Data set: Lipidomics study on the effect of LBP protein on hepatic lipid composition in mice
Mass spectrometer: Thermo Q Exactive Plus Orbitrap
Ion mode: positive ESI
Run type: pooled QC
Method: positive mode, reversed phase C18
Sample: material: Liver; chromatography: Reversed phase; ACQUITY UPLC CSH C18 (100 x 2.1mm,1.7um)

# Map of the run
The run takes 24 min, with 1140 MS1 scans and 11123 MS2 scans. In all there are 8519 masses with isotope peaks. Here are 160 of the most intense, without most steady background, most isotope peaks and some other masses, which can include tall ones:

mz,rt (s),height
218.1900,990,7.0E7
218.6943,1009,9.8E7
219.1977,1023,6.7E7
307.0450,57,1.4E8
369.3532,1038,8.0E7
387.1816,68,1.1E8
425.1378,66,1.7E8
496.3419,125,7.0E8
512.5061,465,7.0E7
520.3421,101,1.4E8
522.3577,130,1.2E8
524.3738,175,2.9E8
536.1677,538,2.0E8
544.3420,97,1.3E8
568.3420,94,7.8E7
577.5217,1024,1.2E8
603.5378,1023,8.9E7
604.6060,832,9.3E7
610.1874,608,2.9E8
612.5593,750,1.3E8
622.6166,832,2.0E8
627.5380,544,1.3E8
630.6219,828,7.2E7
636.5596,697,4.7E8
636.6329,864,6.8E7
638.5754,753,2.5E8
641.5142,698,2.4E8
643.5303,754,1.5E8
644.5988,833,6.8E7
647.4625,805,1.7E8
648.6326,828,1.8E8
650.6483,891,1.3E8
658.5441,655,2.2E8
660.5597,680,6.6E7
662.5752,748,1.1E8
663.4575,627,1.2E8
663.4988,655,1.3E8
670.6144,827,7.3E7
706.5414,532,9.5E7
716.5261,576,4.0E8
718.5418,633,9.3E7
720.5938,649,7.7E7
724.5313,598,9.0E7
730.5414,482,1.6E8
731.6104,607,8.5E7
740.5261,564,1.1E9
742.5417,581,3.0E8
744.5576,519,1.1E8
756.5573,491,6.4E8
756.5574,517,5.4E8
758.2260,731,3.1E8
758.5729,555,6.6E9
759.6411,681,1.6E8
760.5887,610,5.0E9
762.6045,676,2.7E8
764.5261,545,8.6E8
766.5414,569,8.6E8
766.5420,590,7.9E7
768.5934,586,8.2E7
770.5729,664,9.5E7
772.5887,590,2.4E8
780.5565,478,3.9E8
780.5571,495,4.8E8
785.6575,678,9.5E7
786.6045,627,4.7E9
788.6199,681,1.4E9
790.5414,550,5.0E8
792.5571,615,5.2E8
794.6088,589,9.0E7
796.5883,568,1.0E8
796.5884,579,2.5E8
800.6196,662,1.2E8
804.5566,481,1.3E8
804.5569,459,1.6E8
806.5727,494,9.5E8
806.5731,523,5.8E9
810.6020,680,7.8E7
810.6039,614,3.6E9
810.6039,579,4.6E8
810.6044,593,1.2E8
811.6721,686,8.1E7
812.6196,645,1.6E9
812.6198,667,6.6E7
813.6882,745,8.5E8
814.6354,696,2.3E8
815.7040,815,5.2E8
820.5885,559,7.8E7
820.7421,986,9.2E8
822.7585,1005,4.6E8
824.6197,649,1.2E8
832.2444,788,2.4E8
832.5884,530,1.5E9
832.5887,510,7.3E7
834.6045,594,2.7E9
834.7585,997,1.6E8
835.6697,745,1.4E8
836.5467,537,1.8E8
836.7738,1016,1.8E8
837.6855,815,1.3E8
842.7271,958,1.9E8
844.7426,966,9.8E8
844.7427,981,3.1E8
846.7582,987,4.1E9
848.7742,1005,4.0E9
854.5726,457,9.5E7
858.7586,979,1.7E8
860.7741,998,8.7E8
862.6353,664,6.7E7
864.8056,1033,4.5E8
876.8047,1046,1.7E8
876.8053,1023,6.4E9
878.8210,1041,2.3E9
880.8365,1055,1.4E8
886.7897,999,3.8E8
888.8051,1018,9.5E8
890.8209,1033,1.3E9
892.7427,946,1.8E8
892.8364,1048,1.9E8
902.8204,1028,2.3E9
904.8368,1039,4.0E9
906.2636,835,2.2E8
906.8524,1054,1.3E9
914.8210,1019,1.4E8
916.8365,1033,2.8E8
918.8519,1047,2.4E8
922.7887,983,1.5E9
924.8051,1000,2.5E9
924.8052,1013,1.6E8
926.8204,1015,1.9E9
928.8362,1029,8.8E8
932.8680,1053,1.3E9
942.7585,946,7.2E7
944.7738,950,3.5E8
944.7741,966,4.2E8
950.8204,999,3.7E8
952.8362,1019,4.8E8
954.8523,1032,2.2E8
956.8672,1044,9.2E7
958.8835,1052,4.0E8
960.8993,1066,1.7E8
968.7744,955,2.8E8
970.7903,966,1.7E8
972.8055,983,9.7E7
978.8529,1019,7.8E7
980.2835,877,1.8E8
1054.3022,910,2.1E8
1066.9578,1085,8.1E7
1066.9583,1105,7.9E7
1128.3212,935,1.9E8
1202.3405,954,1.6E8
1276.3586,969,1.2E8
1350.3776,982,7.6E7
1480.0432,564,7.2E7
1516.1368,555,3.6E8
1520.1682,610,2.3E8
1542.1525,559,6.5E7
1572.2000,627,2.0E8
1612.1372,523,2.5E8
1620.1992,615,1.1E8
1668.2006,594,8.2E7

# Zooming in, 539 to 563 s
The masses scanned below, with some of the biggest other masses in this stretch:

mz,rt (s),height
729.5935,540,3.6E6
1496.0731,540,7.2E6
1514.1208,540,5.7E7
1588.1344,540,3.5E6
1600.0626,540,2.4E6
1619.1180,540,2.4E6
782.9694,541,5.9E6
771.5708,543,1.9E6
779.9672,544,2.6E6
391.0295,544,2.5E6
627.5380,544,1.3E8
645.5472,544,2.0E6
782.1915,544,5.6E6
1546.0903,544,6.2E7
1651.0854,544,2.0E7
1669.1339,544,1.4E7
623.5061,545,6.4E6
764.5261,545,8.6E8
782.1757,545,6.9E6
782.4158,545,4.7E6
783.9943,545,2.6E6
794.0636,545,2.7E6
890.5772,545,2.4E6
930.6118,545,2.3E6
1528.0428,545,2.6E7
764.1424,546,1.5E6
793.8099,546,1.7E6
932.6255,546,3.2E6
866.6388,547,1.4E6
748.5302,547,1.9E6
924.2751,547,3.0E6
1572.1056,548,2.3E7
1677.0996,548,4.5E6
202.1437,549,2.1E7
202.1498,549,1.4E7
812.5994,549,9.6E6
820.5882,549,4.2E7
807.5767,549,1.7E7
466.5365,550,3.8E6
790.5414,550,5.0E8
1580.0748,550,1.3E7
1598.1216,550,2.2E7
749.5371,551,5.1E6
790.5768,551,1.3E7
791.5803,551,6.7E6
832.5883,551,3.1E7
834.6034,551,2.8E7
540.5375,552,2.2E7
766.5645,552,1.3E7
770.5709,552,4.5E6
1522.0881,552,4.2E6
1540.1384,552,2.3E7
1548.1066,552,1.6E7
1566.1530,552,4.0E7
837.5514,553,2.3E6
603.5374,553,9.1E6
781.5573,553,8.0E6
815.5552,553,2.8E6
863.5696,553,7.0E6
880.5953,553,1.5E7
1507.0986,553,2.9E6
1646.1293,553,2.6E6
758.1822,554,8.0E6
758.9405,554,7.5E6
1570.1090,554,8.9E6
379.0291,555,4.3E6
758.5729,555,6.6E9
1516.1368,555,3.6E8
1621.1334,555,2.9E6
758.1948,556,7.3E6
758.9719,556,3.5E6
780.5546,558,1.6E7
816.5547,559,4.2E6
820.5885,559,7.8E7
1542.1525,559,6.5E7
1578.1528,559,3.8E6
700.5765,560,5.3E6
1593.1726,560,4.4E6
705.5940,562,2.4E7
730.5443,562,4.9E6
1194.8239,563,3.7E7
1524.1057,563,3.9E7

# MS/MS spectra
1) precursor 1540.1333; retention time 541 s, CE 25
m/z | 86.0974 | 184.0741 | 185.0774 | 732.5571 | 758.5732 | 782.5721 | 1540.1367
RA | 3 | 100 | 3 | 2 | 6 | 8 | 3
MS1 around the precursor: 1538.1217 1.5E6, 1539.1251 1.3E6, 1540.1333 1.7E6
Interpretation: Probably PE 38:3, C43H80NO8P, as [2M+H]+. Another ion of the same compound would help confirm this. Confidence 0.87.
Fragment ions: 1540.1367 = C86H161N2O16P2+ precursor | 184.0741 = C5H15NO4P+

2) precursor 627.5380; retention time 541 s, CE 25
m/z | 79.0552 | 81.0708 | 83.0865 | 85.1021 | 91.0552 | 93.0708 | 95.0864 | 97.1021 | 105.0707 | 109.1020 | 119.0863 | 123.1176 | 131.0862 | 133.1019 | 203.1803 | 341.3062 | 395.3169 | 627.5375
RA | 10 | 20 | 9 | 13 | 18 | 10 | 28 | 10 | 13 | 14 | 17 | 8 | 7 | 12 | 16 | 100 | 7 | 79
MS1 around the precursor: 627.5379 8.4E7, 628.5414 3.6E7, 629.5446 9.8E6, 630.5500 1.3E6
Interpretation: Composition C41H71O4+; not identified further. Confidence 0.96. Likely class: Glycerolipids.
Fragment ions: 627.5375 = C41H71O4+ precursor | 203.1803 = C15H23+ | 133.1019 = C10H13+ | 131.0862 = C10H11+ | 123.1176 = C9H15+ | 119.0863 = C9H11+ | 109.1020 = C8H13+ | 105.0707 = C8H9+ | 97.1021 = C7H13+ | 95.0864 = C7H11+ | 93.0708 = C7H9+ | 91.0552 = C7H7+ | 85.1021 = C6H13+ | 83.0865 = C6H11+ | 81.0708 = C6H9+ | 79.0552 = C6H7+

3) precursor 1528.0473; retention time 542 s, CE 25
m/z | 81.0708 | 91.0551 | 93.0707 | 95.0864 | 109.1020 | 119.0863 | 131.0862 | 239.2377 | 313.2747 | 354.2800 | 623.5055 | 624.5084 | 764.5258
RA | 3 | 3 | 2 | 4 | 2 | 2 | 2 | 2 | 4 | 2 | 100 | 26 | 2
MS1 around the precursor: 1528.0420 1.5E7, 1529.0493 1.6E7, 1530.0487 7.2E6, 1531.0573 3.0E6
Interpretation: Composition C86H149N2O16P2+; not identified further. Another ion of the same compound would help confirm this. Some main peaks are unassigned, so the spectrum may be mixed.

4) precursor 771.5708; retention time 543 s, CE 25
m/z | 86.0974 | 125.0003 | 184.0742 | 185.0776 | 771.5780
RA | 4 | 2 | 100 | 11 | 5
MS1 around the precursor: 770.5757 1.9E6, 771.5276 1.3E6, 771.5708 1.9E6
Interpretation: Probably PC 34:4, C42H76NO8P, as [M+NH4]+. Confidence 0.79.
Fragment ions: 771.5780 = C42H80N2O8P+ precursor | 184.0742 = C5H15NO4P+ | 86.0974 = C5H12N+

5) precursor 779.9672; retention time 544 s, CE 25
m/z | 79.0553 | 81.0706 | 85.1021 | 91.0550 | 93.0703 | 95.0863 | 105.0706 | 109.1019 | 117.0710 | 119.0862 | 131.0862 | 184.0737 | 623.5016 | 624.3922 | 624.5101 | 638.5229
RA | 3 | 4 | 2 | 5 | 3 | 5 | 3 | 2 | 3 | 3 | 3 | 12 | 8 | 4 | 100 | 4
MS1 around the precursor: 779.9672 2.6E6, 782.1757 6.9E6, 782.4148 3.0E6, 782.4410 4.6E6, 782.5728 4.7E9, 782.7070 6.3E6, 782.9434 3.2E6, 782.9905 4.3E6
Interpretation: Small ions: 95.0863 C7H11+, 91.0550 C7H7+.

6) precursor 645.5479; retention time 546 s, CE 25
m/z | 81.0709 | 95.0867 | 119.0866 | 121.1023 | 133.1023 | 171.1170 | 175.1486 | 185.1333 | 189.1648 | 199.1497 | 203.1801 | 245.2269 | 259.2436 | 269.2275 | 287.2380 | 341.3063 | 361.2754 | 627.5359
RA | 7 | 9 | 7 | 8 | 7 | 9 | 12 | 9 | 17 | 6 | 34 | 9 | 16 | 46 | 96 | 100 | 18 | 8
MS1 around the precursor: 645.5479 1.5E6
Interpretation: Composition C41H73O5+; not identified further.

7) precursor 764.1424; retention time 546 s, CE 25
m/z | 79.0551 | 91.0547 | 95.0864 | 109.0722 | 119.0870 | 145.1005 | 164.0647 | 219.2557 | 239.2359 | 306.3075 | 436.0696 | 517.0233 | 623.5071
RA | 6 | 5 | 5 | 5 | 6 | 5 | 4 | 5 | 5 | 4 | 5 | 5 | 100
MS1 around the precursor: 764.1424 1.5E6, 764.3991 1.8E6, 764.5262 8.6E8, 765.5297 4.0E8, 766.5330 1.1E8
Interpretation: Small ions: 119.0870 C9H11+, 95.0864 C7H11+, 79.0551 C6H7+. The spectrum may be mixed.

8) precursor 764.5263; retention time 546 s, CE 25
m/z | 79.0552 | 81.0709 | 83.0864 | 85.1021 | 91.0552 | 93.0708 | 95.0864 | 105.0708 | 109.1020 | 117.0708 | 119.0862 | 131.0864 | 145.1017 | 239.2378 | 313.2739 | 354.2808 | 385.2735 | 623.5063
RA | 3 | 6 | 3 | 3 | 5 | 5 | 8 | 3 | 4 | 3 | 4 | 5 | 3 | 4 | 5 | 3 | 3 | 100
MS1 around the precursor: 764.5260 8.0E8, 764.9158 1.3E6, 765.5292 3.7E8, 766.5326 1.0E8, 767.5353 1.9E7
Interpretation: PE 38:6, C43H74NO8P, [M+H]+; phosphatidylethanolamine by its class-specific fragments.
Fragment ions: 131.0864 = C10H11+ | 119.0862 = C9H11+ | 95.0864 = C7H11+ | 93.0708 = C7H9+ | 91.0552 = C7H7+ | 81.0709 = C6H9+

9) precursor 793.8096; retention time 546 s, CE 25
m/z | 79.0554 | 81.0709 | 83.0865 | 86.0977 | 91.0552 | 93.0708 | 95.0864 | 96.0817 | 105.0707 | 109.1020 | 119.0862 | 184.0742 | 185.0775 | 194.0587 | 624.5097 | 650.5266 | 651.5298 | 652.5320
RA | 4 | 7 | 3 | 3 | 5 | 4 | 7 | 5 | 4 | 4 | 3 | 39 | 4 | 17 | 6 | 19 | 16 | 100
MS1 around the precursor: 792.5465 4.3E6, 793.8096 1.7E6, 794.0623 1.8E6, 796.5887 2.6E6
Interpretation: Small ions: 96.0817 C6H10N+, 95.0864 C7H11+, 91.0552 C7H7+, 81.0709 C6H9+. The spectrum may be mixed.

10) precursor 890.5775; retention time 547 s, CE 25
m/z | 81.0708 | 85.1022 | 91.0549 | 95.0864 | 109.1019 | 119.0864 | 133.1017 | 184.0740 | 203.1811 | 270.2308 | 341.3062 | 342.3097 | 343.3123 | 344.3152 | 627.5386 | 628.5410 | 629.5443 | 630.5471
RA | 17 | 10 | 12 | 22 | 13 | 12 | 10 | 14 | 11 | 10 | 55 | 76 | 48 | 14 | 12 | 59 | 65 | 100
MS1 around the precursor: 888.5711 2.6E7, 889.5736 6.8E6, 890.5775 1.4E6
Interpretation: Small ions: 133.1017 C10H13+, 119.0864 C9H11+, 109.1019 C8H13+, 95.0864 C7H11+, 91.0549 C7H7+, 85.1022 C6H13+, 81.0708 C6H9+.

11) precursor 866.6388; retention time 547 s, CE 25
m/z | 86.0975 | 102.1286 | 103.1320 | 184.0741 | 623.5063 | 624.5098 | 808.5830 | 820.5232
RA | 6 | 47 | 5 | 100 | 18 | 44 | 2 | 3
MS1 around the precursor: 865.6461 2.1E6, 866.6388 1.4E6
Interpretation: Small ions: 102.1286 C6H16N+, 86.0975 C5H12N+.

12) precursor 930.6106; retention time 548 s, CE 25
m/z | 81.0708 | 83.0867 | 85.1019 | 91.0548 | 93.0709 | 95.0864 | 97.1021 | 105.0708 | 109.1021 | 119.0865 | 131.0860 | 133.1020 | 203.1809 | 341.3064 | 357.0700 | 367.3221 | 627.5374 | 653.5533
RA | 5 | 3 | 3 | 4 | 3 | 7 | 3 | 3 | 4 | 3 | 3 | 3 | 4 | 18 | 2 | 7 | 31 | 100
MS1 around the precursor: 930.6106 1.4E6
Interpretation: PI 40:5, C49H85O13P, [M+NH4]+; phosphatidylinositol by its class-specific fragments.
Fragment ions: 109.1021 = C8H13+ | 95.0864 = C7H11+ | 81.0708 = C6H9+

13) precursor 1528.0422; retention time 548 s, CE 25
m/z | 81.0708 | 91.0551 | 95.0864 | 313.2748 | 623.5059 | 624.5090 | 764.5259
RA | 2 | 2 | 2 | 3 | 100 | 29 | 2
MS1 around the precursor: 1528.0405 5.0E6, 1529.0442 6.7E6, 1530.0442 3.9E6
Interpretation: Comes out with scan 8, and the two masses fit one molecule, C43H74NO8P, as [M+H]+ there and [2M+H]+ here. The ion is then C86H149N2O16P2+.

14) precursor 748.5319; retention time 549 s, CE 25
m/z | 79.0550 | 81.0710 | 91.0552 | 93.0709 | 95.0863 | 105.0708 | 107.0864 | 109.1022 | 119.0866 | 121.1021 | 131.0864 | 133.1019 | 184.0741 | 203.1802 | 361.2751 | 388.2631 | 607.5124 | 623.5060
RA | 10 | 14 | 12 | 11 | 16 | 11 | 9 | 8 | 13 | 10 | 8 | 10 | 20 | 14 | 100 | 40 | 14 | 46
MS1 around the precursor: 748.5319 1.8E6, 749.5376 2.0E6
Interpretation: Losses from the precursor: C2H8NO4P to 607.5124. Small ions: 133.1019 C10H13+, 131.0864 C10H11+, 121.1021 C9H13+, 119.0866 C9H11+, 109.1022 C8H13+, 107.0864 C8H11+, 105.0708 C8H9+, 95.0863 C7H11+, 93.0709 C7H9+, 91.0552 C7H7+, 81.0710 C6H9+, 79.0550 C6H7+.

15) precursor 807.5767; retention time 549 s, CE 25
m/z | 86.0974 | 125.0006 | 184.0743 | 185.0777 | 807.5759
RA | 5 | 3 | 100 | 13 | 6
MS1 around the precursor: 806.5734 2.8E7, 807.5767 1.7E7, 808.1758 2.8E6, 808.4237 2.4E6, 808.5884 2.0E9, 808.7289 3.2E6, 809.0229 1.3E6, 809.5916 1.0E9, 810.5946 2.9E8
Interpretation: Probably PC 38:6, C46H80NO8P, as [M+H]+. What was isolated is the M+1 isotope of that ion. Confidence 0.88.

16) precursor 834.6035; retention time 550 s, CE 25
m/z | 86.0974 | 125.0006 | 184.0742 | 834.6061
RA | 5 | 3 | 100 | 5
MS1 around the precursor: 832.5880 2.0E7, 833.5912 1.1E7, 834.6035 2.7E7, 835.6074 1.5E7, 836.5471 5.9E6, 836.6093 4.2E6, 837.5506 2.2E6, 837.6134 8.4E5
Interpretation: Lipid PC 40:6 (C48H84NO8P, [M+H]+); chains and positions are not fixed. Confidence 0.98.
Fragment ions: 834.6061 = C48H85NO8P+ precursor | 184.0742 = C5H15NO4P+ | 86.0974 = C5H12N+

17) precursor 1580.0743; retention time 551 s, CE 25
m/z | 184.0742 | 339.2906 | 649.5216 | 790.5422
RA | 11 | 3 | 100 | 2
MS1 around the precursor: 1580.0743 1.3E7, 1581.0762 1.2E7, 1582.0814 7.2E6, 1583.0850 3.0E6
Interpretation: Composition C90H153N2O16P2+; not identified further. Another ion of the same compound would help confirm this. Some main peaks are unassigned, so the spectrum may be mixed.

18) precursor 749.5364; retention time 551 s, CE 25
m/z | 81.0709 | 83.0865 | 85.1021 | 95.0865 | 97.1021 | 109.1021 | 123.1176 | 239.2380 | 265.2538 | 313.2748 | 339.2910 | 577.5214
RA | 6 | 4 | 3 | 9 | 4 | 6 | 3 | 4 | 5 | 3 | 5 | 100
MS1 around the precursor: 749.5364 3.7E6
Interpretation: Composition C40H78O10P+; not identified further.

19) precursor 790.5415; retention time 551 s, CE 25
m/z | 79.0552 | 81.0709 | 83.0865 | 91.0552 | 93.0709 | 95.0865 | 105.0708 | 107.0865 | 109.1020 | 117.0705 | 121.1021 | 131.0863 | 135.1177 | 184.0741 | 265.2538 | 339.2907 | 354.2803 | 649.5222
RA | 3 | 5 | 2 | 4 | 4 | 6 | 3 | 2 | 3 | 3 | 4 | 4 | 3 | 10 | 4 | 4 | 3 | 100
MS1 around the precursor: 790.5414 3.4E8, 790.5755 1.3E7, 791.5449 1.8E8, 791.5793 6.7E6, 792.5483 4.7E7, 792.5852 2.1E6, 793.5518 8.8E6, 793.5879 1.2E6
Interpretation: Composition C45H77NO8P+; not identified further.

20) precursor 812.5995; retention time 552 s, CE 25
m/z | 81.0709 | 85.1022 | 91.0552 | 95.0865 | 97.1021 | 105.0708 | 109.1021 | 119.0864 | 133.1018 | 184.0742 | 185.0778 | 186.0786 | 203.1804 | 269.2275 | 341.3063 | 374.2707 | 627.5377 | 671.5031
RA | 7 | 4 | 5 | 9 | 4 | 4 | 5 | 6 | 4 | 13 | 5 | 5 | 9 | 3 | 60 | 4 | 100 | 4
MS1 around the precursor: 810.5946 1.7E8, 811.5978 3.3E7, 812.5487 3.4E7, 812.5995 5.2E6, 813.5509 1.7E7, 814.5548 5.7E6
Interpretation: Small ions: 119.0864 C9H11+, 95.0865 C7H11+, 91.0552 C7H7+, 81.0709 C6H9+. The spectrum may be mixed.

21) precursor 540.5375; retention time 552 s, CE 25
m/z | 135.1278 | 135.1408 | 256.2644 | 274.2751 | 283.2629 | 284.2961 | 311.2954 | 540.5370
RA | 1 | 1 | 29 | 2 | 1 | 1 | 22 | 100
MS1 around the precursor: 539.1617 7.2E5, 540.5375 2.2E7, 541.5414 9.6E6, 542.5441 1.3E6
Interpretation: Composition C34H70NO3+; not identified further. This scan alone may not settle the call.

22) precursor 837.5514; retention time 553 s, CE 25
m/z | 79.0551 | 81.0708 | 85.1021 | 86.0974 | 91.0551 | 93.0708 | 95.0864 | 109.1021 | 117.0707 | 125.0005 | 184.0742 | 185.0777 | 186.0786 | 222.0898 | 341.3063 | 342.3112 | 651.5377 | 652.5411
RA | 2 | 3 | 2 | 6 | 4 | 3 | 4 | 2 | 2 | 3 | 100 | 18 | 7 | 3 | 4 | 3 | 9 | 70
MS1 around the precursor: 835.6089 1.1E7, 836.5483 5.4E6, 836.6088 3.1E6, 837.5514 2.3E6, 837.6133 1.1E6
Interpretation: Probably PS 40:6, C46H78NO10P, as [M+H]+. What was isolated is the M+1 isotope of that ion. Confidence 0.89.

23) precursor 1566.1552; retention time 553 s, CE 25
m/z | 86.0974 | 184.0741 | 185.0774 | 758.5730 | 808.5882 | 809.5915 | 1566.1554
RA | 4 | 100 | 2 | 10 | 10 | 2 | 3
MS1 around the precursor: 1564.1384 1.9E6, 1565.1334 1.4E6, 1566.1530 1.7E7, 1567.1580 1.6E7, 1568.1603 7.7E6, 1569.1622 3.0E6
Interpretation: Tentative composition C86H164N2NaO16P2+.
Fragment ions: 1566.1554 = C86H164N2NaO16P2+ precursor | 86.0974 = C5H12N+

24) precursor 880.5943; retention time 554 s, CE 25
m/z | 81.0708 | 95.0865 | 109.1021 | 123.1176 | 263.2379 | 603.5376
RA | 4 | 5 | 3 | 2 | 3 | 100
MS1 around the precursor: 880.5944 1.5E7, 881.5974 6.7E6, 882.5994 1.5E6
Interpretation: Fragments are those of a phosphatidylinositol. Mass fits PI 36:2, C45H83O13P, as [M+NH4]+.
Fragment ions: 603.5376 = C39H71O4+ | 95.0865 = C7H11+ | 81.0708 = C6H9+

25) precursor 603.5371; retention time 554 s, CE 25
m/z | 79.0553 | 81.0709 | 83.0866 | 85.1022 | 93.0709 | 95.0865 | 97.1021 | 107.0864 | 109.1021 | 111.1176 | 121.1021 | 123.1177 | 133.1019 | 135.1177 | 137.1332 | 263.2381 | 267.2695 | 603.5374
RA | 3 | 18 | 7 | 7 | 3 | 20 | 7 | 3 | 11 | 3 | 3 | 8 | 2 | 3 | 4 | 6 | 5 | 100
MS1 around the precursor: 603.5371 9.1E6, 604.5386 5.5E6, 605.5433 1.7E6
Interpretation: Composition C39H71O4+; not identified further. Confidence 0.99. Likely class: Glycerolipids.
Fragment ions: 603.5374 = C39H71O4+ precursor | 267.2695 = C18H35O+ | 137.1332 = C10H17+ | 135.1177 = C10H15+ | 133.1019 = C10H13+ | 123.1177 = C9H15+ | 121.1021 = C9H13+ | 111.1176 = C8H15+ | 109.1021 = C8H13+ | 107.0864 = C8H11+ | 97.1021 = C7H13+ | 95.0865 = C7H11+ | 93.0709 = C7H9+ | 85.1022 = C6H13+ | 83.0866 = C6H11+ | 81.0709 = C6H9+ | 79.0553 = C6H7+

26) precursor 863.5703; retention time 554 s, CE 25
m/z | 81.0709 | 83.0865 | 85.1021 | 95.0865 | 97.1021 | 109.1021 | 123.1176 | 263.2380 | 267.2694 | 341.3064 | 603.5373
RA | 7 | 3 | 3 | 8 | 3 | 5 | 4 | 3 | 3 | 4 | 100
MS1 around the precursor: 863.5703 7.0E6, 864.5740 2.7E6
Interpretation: Comes out with scan 24, and the two masses fit one molecule, C45H83O13P, as [M+NH4]+ there and [M+H]+ here. A weak lead: PI 36:2, C45H83O13P, [M+H]+. Confidence 0.57.
Fragment ions: 603.5373 = C39H71O4+ | 109.1021 = C8H13+ | 95.0865 = C7H11+ | 81.0709 = C6H9+

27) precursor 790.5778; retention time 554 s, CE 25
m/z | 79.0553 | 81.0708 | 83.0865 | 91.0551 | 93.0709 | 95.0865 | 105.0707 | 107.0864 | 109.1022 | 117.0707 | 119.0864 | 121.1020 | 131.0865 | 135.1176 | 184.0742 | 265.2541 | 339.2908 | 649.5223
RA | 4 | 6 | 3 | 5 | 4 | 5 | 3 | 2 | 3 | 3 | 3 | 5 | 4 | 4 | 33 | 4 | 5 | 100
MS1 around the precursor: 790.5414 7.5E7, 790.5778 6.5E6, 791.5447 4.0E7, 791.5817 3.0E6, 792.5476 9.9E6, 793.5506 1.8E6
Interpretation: Probably PC O-36:4, C44H82NO7P, as [M+Na]+. Another ion of the same compound would help confirm this. Confidence 0.77. The spectrum may be mixed.
Fragment ions: 339.2908 = C19H40NaO3+ | 265.2541 = C18H33O+ | 121.1020 = C9H13+ | 95.0865 = C7H11+ | 93.0709 = C7H9+ | 91.0551 = C7H7+ | 81.0708 = C6H9+ | 79.0553 = C6H7+

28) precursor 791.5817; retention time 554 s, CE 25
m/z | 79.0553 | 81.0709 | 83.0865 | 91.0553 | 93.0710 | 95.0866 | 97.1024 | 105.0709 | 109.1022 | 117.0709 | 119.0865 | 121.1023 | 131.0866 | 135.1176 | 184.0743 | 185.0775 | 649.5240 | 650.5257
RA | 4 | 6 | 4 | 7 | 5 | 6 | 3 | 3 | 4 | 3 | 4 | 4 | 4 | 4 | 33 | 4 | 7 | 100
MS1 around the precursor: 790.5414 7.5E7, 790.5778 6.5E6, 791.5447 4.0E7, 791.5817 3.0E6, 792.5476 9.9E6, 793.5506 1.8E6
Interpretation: Small ions: 95.0866 C7H11+, 93.0710 C7H9+, 91.0553 C7H7+, 81.0709 C6H9+. The spectrum may be mixed.

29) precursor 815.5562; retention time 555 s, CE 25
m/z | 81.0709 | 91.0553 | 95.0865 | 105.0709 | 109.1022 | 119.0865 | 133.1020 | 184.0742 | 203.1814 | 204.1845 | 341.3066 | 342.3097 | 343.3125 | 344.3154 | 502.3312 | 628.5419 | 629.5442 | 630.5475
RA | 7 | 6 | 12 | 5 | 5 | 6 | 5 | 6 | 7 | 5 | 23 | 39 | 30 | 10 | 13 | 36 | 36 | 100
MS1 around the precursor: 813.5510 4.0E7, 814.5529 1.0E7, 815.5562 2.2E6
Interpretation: Small ions: 119.0865 C9H11+, 109.1022 C8H13+, 95.0865 C7H11+, 91.0553 C7H7+, 81.0709 C6H9+.

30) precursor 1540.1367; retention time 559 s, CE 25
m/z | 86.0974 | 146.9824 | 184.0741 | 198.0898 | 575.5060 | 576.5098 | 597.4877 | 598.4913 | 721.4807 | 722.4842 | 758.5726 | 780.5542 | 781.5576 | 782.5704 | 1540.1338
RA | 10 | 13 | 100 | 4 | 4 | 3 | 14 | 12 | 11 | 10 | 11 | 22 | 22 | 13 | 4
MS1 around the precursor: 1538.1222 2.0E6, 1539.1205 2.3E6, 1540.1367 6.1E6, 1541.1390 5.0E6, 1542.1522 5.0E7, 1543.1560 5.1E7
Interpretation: Tentative composition C86H161N2O16P2+. Another ion of the same compound would help confirm this. Some main peaks are unassigned, so the spectrum may be mixed.

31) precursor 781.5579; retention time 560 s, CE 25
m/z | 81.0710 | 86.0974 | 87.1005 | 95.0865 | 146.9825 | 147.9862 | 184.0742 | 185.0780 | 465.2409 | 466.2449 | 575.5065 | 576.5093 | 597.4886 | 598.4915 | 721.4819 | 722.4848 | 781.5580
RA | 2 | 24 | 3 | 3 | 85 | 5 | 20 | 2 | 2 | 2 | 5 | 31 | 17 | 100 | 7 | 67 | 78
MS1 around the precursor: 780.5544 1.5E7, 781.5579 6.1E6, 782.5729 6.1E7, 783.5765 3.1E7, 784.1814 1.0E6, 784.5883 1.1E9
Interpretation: Lipid PC 36:5 (C44H78NO8P, [M+H]+); chains and positions are not fixed. What was isolated is the M+1 isotope of that ion. Confidence 0.91.

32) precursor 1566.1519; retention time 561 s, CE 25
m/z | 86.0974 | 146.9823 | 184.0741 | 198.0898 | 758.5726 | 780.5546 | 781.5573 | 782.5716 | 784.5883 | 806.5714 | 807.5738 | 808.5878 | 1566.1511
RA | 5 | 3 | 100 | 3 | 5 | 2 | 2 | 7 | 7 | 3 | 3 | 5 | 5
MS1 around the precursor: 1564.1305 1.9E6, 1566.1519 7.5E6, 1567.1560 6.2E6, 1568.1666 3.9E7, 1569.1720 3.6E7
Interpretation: Tentative composition C86H164N2NaO16P2+.
Fragment ions: 1566.1511 = C86H164N2NaO16P2+ precursor | 86.0974 = C5H12N+

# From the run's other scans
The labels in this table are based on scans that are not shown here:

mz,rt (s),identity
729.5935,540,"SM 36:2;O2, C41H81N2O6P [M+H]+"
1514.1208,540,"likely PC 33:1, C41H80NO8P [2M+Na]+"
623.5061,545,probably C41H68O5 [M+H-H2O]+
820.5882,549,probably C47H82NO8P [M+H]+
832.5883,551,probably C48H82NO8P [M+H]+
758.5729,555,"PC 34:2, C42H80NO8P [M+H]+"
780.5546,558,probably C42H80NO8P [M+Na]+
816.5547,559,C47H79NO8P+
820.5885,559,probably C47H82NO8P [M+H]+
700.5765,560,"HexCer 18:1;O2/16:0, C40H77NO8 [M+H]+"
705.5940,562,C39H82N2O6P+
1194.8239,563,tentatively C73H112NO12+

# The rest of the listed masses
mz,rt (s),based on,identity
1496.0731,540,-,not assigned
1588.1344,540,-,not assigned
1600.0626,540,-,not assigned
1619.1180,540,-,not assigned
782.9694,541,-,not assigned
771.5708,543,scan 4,"likely PC 34:4, C42H76NO8P [M+NH4]+"
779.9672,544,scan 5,not assigned
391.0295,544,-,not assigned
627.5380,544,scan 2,C41H71O4+
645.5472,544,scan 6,probably C41H73O5+
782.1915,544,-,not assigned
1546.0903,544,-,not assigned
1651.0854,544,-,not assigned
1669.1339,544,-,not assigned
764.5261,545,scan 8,"PE 38:6, C43H74NO8P [M+H]+"
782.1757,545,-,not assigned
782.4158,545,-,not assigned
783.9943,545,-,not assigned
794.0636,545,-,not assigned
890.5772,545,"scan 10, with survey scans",probably an isotope peak of 887.5681
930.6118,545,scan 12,"PI 40:5, C49H85O13P [M+NH4]+"
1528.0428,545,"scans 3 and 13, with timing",probably [2M+H]+ of the molecule that gives 764.5261 (PE 38:6)
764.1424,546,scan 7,not assigned
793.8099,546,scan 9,not assigned
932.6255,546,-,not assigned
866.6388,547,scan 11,not assigned
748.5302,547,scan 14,not assigned
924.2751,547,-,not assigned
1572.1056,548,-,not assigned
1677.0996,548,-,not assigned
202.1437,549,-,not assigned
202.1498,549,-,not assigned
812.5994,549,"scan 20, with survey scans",probably an isotope peak of 808.5883
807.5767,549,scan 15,perhaps an isotope peak of C46H81NO8P+
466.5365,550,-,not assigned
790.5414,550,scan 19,probably C45H77NO8P+
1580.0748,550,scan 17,probably C90H153N2O16P2+ (the spectrum may be mixed)
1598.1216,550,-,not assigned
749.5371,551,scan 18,probably C40H78O10P+
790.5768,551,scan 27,"likely PC O-36:4, C44H82NO7P [M+Na]+ (the spectrum may be mixed)"
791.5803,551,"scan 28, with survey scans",probably an isotope peak of 790.5768
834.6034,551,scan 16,"PC 40:6, C48H84NO8P [M+H]+"
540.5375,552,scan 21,probably C34H70NO3+
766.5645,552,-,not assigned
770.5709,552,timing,probably [M+H]+ of the molecule that gives 1540.1384 (likely PE 38:3)
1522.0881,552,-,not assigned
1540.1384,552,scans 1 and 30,"likely PE 38:3, C43H80NO8P [2M+H]+"
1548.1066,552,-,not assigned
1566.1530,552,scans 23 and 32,tentatively C86H164N2NaO16P2+
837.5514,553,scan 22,perhaps an isotope peak of C46H79NO10P+
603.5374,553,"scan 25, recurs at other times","C39H71O4+ (perhaps background, or a peak's tail)"
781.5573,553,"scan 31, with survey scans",probably an isotope peak of 780.5546
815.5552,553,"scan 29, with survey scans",probably an isotope peak of 812.5472
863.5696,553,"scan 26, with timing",probably [M+H]+ of the molecule that gives 880.5953 (PI 36:2)
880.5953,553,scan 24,"PI 36:2, C45H83O13P [M+NH4]+"
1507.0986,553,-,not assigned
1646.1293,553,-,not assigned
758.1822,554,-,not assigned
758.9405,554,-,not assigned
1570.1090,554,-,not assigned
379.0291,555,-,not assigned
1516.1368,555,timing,probably [2M+H]+ of the molecule that gives 758.5729 (PC 34:2)
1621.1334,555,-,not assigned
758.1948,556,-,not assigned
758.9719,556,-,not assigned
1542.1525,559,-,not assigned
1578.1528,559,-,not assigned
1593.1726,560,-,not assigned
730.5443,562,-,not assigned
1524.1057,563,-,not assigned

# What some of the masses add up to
- At 545 s, 2 masses probably come from one molecule, PE 38:6 (C43H74NO8P): 764.5261 [M+H]+ and 1528.0428 [2M+H]+.
- At 552 s, 2 masses probably come from one molecule, likely PE 38:3 (C43H80NO8P): 1540.1384 [2M+H]+ and 770.5709 [M+H]+.
- At 553 s, 2 masses probably come from one molecule, PI 36:2 (C45H83O13P): 880.5953 [M+NH4]+ and 863.5696 [M+H]+.
- At 555 s, 2 masses probably come from one molecule, PC 34:2 (C42H80NO8P): 758.5729 [M+H]+ and 1516.1368 [2M+H]+.